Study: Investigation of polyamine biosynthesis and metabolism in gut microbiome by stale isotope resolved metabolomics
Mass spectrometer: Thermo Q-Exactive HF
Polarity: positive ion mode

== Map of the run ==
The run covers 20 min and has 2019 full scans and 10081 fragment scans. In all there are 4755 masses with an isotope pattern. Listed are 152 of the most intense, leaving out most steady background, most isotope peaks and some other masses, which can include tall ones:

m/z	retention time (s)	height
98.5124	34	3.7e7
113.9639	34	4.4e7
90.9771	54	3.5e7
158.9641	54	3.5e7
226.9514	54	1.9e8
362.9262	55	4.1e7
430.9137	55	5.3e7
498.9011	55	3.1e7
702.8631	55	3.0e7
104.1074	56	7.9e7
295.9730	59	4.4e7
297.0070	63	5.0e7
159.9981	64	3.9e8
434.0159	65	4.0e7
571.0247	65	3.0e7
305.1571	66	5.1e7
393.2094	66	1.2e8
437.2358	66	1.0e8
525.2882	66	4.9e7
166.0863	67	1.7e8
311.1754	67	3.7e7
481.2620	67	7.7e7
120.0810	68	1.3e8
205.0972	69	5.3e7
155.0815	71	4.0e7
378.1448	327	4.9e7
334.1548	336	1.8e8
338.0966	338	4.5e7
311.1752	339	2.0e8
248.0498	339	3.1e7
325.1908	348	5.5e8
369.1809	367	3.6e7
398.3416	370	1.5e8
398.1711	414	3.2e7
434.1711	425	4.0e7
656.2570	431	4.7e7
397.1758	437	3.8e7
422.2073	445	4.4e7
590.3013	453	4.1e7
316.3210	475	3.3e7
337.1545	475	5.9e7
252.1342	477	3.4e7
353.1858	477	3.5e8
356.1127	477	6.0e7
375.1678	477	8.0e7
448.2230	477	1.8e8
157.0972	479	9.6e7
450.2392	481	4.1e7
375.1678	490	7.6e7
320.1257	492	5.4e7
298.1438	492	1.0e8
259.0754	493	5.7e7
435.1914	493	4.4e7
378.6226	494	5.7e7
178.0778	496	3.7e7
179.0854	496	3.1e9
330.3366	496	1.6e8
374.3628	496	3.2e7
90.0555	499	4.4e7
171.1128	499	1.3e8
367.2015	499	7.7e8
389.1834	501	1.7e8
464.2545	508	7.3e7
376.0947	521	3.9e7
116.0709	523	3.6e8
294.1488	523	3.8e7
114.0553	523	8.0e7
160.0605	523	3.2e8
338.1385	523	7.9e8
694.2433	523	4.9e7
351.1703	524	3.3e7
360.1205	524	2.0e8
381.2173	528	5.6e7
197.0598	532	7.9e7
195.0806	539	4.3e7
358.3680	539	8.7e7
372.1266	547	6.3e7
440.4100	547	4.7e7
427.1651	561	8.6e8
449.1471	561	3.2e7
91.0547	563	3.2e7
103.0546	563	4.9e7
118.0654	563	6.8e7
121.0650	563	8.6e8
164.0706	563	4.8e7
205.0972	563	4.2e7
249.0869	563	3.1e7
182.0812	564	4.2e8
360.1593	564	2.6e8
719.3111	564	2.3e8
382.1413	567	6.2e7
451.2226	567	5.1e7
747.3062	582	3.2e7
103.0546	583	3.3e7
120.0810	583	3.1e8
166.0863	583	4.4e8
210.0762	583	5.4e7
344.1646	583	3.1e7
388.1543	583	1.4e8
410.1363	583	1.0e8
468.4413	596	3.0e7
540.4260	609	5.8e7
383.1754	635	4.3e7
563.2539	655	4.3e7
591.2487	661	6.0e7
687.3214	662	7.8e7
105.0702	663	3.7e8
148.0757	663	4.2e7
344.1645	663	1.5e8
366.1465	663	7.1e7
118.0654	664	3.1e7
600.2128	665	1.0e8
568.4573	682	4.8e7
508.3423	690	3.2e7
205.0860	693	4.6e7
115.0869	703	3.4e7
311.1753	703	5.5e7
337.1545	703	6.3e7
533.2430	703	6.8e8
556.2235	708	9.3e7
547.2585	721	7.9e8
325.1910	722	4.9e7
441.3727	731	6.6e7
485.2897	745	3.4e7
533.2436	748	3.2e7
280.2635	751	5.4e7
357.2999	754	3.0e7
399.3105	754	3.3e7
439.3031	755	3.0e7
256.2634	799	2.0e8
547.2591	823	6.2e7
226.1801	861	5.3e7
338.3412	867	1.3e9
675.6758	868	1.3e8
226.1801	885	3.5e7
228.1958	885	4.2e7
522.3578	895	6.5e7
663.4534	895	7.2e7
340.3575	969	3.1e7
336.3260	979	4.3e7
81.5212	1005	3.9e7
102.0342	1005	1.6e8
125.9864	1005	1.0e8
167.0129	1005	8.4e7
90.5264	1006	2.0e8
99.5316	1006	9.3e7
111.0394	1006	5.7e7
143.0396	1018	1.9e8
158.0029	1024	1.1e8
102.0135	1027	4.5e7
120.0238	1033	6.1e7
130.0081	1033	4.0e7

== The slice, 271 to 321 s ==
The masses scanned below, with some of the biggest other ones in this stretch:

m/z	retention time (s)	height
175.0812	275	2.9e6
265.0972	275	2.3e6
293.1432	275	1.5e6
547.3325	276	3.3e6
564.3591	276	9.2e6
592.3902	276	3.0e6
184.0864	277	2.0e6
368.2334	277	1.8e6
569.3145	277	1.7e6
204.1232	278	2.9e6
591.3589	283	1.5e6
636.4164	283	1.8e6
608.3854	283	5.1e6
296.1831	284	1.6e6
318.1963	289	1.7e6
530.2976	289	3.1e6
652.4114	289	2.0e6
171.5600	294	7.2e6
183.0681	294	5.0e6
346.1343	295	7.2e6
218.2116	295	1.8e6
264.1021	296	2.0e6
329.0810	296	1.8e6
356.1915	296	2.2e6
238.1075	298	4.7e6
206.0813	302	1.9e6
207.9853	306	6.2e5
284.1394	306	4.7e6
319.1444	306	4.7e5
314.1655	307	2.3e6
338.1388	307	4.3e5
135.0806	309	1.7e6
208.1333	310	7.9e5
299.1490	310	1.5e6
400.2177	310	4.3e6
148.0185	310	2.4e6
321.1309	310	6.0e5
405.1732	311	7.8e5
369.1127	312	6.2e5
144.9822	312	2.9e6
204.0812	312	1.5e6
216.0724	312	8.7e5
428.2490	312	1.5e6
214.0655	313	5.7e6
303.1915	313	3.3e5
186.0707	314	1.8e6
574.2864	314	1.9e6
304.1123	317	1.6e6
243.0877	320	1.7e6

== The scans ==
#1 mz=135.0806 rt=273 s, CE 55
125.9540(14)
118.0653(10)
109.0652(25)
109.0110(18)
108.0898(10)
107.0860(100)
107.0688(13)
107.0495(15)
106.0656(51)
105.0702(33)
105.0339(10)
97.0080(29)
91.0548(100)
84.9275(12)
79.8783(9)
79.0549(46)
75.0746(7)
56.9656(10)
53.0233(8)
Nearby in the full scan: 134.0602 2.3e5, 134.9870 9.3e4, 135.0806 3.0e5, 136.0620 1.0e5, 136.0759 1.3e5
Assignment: Ion formula probably C9H11O+. This spectrum alone may not be enough to confirm it. Estimated probability 0.84.
Possible structures for C9H10O [M+H]+ (probability):
- 3,4-Dimethylbenzaldehyde, Cc1ccc(C=O)cc1C (0.11)
- 2,4-Dimethylbenzaldehyde, Cc1ccc(C=O)c(C)c1 (0.05)
- 3,5-Dimethylbenzaldehyde, Cc1cc(C)cc(C=O)c1 (0.03)
- none of these (0.81)
Peak formulas, by exact mass:
- 109.0652 C7H9O+ loss of C2H2
- 107.0860 C8H11+ loss of CO
- 107.0495 C7H7O+ loss of C2H4
- 105.0702 C8H9+ loss of CH2O
- 105.0339 C7H5O+ loss of C2H6
- 91.0548 C7H7+ loss of C2H4O
- 79.0549 C6H7+ loss of C3H4O

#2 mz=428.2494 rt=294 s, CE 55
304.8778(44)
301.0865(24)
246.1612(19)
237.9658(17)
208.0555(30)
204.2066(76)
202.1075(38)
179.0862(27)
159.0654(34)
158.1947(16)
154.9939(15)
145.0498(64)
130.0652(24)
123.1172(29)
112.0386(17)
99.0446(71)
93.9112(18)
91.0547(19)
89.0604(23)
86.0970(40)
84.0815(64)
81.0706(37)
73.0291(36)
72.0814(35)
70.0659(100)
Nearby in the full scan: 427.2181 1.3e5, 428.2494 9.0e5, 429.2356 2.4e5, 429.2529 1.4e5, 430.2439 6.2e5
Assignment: Fragments with one fitting formula: 145.0498 C6H9O4+, 130.0652 C9H8N+, 123.1172 C9H15+, 99.0446 C5H7O2+, 91.0547 C7H7+, 89.0604 C4H9O2+, 86.0970 C5H12N+, 84.0815 C5H10N+, 81.0706 C6H9+, 73.0291 C3H5O2+, 72.0814 C4H10N+. Commonly read as 130.0652 (indole methylene), 91.0547 (benzyl or tropylium), 89.0604 (polyethylene glycol unit), though other structures fit.

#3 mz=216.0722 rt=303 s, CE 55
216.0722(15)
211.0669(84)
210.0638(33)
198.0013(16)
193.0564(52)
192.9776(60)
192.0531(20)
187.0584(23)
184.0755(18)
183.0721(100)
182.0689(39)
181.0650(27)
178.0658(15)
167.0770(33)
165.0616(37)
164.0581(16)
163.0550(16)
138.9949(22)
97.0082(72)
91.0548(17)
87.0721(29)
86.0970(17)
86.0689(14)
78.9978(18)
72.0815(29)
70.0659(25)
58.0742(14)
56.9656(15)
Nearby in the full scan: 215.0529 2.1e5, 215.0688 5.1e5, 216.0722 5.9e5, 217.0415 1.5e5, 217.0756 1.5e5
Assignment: Not annotated.

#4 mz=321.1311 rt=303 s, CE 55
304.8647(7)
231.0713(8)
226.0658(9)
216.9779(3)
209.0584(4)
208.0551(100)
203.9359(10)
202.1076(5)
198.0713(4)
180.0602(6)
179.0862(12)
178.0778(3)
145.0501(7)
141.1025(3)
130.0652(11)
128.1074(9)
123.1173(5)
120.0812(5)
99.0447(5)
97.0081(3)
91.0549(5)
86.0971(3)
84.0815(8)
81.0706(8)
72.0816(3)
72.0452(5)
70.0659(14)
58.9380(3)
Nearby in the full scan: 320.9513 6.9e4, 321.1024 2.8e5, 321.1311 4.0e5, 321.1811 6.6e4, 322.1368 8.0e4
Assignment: Fragments with one fitting formula: 145.0501 C6H9O4+, 130.0652 C9H8N+, 128.1074 C7H14NO+, 123.1173 C9H15+, 120.0812 C8H10N+, 99.0447 C5H7O2+, 84.0815 C5H10N+, 81.0706 C6H9+, 70.0659 C4H8N+. The spectrum may be mixed.

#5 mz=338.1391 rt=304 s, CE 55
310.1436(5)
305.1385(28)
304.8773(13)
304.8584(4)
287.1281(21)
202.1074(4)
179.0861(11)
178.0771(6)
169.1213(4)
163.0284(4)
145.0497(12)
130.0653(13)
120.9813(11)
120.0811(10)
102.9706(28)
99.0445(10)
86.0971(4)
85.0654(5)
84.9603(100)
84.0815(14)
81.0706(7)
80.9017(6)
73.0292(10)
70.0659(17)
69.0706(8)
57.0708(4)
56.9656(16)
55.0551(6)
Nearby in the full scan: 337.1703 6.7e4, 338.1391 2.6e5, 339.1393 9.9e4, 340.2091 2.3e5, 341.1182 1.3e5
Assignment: Ion formula probably C20H20NO4+. This spectrum alone may not be enough to confirm it. Some main peaks are unassigned, so the spectrum may be mixed.

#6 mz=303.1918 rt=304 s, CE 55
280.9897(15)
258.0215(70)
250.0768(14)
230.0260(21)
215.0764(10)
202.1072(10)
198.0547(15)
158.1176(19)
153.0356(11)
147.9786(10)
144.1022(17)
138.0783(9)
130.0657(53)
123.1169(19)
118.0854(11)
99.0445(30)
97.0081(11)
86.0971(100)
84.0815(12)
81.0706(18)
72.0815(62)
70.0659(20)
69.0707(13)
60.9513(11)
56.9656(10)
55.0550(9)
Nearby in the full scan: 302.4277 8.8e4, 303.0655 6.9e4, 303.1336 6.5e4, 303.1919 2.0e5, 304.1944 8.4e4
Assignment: Fragments with one fitting formula: 158.1176 C8H16NO2+, 144.1022 C7H14NO2+, 138.0783 C5H8N5+, 123.1169 C9H15+, 99.0445 C5H7O2+, 86.0971 C5H12N+, 84.0815 C5H10N+, 81.0706 C6H9+, 72.0815 C4H10N+. Commonly read as 86.0971 (leucine or isoleucine immonium), though other structures fit. The spectrum may be mixed.

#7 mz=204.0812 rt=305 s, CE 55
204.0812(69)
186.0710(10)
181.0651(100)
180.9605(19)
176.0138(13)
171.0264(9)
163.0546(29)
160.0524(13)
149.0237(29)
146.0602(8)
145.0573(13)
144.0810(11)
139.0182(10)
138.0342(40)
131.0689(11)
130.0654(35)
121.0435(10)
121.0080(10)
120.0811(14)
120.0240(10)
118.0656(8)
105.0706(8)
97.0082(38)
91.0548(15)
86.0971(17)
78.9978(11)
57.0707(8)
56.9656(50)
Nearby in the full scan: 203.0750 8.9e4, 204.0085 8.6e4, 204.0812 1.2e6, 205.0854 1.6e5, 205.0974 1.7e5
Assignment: Mass differences fit H2O to 186.0710. Fragments with one fitting formula: 86.0971 C5H12N+. Commonly read as 86.0971 (leucine or isoleucine immonium), though other structures fit.

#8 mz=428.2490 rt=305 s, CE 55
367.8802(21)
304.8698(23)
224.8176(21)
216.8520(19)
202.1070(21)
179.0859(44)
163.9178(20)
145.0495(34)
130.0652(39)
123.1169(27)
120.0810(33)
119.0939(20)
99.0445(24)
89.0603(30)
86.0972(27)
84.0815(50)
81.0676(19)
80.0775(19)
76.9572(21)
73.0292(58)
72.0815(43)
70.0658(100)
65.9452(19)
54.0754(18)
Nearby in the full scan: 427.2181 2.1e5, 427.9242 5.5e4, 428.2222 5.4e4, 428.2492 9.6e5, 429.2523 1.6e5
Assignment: Tentative formulas, best first: C18H38NO10+ 0.76. If C18H38NO10+: assigned ions: 179.0859 C14H11+, 145.0495 C6H9O4+, 123.1169 C9H15+, 99.0445 C5H7O2+, 89.0603 C4H9O2+, 73.0292 C3H5O2+.

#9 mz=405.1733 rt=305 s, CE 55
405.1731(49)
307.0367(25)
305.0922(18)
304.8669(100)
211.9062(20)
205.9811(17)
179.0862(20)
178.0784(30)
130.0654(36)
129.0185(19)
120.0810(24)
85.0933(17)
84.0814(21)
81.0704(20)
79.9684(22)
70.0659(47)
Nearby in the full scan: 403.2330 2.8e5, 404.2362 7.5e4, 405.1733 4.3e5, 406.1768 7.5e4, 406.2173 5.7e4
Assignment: Fragments with one fitting formula: 130.0654 C9H8N+, 129.0185 C5H5O4+, 120.0810 C8H10N+, 84.0814 C5H10N+, 81.0704 C6H9+, 70.0659 C4H8N+. Commonly read as 130.0654 (indole methylene), 120.0810 (phenylalanine immonium), 84.0814 (lysine or pipecolate immonium), though other structures fit.

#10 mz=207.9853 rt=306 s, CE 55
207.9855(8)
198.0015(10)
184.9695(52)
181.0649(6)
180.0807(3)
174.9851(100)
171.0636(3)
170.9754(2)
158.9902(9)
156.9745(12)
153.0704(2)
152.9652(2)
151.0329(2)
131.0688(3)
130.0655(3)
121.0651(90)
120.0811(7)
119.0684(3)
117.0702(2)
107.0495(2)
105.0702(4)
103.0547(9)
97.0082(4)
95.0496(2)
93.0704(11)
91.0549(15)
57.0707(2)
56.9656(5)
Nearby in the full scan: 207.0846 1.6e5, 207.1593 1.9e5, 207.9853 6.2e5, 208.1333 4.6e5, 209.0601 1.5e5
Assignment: Reads as inorganic or metal-containing ion. This scan alone may not settle the call. Estimated probability 0.78.

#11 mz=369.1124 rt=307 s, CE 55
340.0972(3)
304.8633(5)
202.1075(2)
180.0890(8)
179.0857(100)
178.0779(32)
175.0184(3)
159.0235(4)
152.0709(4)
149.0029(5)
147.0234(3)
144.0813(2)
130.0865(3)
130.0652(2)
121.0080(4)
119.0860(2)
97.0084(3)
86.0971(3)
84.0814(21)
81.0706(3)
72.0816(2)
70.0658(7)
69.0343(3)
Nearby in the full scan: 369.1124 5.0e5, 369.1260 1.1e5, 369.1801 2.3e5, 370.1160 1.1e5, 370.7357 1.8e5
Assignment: Fragments with one fitting formula: 84.0814 C5H10N+, 70.0658 C4H8N+. Commonly read as 84.0814 (lysine or pipecolate immonium), though other structures fit.

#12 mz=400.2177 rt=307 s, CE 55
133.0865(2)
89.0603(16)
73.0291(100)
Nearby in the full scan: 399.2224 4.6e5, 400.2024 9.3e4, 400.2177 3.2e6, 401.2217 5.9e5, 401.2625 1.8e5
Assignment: Ion formula probably C16H34NO10+. Estimated probability 0.65.
Possible structures for C16H30O10 [M+NH4]+ (probability):
- O=C(O)CCOCCOCCOCCOCCOCCOCCC(=O)O (0.38)
- O=COCCOCCOCCOCCOCCOCCOCCOC=O (in silico) (0.03)
- none of these (0.59)
Peak formulas, by exact mass:
- 89.0603 C4H9O2+
- 73.0291 C3H5O2+

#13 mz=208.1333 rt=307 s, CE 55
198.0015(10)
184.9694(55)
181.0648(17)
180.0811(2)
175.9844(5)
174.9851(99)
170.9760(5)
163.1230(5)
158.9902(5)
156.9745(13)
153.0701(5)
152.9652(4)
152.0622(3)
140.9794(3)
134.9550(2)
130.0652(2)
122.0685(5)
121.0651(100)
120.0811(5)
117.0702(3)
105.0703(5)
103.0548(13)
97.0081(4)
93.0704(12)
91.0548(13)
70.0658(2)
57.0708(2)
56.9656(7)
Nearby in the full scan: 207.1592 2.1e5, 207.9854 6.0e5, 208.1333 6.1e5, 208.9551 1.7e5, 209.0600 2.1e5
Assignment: Ion formula probably C12H18NO2+. Some main peaks are unassigned, so the spectrum may be mixed. The spectrum may be mixed.

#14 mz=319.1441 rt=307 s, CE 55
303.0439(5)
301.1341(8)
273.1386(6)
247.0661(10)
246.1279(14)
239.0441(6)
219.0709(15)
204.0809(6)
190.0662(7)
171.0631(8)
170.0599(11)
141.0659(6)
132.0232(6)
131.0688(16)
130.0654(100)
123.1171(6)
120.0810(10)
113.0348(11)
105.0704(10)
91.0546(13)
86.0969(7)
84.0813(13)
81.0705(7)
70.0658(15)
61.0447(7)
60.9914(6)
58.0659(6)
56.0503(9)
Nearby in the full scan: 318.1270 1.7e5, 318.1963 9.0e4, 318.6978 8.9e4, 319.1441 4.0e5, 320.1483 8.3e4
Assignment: Ion formula probably C20H19N2O2+. Estimated probability 0.57.
Peak formulas, by exact mass:
- 301.1341 C20H17N2O+ loss of H2O
- 246.1279 C18H16N+ loss of C2H3NO2
- 204.0809 C15H10N+
- 190.0662 C14H8N+
- 170.0599 C11H8NO+
- 141.0659 C6H9N2O2+
- 130.0654 C9H8N+
- 120.0810 C8H10N+
- 113.0348 C4H5N2O2+
- 105.0704 C8H9+
- 91.0546 C7H7+
- 84.0813 C5H10N+
- 81.0705 C6H9+
- 70.0658 C4H8N+
- 58.0659 C3H8N+
- 56.0503 C3H6N+

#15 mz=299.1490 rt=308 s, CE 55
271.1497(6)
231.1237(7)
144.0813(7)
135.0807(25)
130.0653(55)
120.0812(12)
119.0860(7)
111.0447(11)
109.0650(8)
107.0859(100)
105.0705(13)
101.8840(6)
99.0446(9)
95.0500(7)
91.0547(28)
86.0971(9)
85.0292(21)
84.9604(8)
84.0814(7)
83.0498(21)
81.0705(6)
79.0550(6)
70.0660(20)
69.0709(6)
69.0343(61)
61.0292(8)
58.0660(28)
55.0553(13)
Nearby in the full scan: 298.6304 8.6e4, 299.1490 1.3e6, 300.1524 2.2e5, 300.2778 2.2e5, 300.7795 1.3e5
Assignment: Fragments with one fitting formula: 144.0813 C10H10N+, 135.0807 C9H11O+, 130.0653 C9H8N+, 120.0812 C8H10N+, 119.0860 C9H11+, 111.0447 C6H7O2+, 109.0650 C7H9O+, 107.0859 C8H11+, 105.0705 C8H9+, 99.0446 C5H7O2+, 95.0500 C6H7O+, 91.0547 C7H7+, 86.0971 C5H12N+, 85.0292 C4H5O2+, 84.0814 C5H10N+, 83.0498 C5H7O+, 81.0705 C6H9+, 79.0550 C6H7+. Commonly read as 130.0653 (indole methylene), 91.0547 (benzyl or tropylium), though other structures fit.

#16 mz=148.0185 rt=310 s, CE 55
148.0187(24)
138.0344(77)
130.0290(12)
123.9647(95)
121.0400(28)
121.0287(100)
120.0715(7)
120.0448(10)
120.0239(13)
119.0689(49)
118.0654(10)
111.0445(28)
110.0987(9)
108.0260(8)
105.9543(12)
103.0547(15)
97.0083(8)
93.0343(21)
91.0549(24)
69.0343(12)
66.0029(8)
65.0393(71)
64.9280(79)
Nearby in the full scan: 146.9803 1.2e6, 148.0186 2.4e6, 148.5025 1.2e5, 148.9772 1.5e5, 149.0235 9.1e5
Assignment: Mass differences fit CO to 120.0239.

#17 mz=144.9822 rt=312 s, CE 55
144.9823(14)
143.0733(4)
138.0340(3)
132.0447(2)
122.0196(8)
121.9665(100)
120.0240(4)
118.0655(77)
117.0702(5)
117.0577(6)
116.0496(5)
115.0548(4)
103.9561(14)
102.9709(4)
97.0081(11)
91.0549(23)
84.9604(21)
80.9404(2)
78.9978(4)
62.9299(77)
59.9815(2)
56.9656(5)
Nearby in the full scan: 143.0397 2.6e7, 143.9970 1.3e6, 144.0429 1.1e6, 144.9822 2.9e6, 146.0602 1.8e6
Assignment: Reads as inorganic or metal-containing ion. Estimated probability 0.80.

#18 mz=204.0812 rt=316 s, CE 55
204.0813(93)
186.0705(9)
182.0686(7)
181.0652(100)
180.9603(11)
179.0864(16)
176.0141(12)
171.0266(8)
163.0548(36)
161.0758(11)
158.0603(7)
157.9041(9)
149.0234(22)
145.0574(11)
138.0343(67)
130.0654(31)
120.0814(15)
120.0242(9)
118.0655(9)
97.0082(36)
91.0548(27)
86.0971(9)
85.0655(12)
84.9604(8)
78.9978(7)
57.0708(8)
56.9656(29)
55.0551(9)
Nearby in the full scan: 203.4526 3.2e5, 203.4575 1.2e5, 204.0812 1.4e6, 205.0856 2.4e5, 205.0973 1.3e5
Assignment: Mass differences fit HNCO to 161.0758. Fragments with one fitting formula: 86.0971 C5H12N+, 85.0655 C5H9O+.

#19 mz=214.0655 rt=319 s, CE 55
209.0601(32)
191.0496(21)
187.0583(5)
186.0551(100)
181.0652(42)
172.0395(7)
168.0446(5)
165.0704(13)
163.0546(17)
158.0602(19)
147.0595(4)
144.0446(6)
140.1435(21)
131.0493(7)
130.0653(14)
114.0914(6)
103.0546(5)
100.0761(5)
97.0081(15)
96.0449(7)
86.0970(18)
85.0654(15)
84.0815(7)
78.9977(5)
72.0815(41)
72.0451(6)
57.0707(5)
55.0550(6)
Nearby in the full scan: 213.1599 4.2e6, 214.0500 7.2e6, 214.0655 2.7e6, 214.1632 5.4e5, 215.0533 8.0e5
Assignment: Fragments with one fitting formula: 114.0914 C6H12NO+, 96.0449 C5H6NO+, 85.0654 C5H9O+, 84.0815 C5H10N+, 72.0815 C4H10N+, 72.0451 C3H6NO+. The spectrum may be mixed.

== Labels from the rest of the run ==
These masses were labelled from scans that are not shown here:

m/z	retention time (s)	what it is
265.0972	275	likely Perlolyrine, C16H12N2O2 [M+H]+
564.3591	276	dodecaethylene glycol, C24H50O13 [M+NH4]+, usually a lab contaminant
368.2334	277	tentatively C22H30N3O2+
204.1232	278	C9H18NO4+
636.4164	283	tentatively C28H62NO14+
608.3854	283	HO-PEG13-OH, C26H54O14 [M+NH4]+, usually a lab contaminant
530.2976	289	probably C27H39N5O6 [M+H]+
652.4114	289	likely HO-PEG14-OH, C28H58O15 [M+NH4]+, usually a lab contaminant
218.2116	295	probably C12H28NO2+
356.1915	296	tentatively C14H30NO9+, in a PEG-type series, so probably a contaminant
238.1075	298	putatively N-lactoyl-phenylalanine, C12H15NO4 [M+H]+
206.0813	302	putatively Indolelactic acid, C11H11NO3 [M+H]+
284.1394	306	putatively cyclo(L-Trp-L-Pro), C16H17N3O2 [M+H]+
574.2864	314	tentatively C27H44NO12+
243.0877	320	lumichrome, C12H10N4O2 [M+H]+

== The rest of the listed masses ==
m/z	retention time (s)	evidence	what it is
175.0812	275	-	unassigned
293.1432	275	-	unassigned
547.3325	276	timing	probably [M+H]+ of the molecule that gives 564.3591 (dodecaethylene glycol), usually a lab contaminant
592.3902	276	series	probably an ethoxylated polymer, one of a series 44.026 Da apart in neutral mass
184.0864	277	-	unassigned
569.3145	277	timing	probably [M+Na]+ of the molecule that gives 564.3591 (dodecaethylene glycol), usually a lab contaminant
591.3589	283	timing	probably [M+H]+ of the molecule that gives 608.3854 (HO-PEG13-OH), usually a lab contaminant
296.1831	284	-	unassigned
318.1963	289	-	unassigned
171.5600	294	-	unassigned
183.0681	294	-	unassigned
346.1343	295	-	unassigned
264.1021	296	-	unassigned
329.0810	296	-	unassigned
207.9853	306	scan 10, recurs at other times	probably an inorganic or metal-containing ion (perhaps background, or a peak's tail)
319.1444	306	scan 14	tentatively C20H19N2O2+
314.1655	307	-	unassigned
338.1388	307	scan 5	tentatively C20H20NO4+ (the spectrum may be mixed)
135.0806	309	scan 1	tentatively C9H11O+
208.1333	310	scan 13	tentatively C12H18NO2+ (the spectrum may be mixed)
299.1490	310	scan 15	unassigned
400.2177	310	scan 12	tentatively C16H34NO10+, in a PEG-type series, so probably a contaminant
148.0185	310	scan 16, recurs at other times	unassigned (perhaps background, or a peak's tail)
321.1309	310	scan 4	unassigned
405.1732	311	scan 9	unassigned
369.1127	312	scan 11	unassigned
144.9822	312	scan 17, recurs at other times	probably an inorganic or metal-containing ion (perhaps background, or a peak's tail)
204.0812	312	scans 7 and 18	unassigned
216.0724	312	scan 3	unassigned
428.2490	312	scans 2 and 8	unassigned
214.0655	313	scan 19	unassigned
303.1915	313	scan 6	unassigned
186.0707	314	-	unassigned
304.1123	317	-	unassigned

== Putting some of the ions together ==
- At 276 s, 3 masses probably come from one molecule, dodecaethylene glycol (C24H50O13), usually a lab contaminant: 564.3591 [M+NH4]+, 547.3325 [M+H]+ and 569.3145 [M+Na]+.
- At 283 s, 2 masses probably come from one molecule, HO-PEG13-OH (C26H54O14), usually a lab contaminant: 608.3854 [M+NH4]+ and 591.3589 [M+H]+.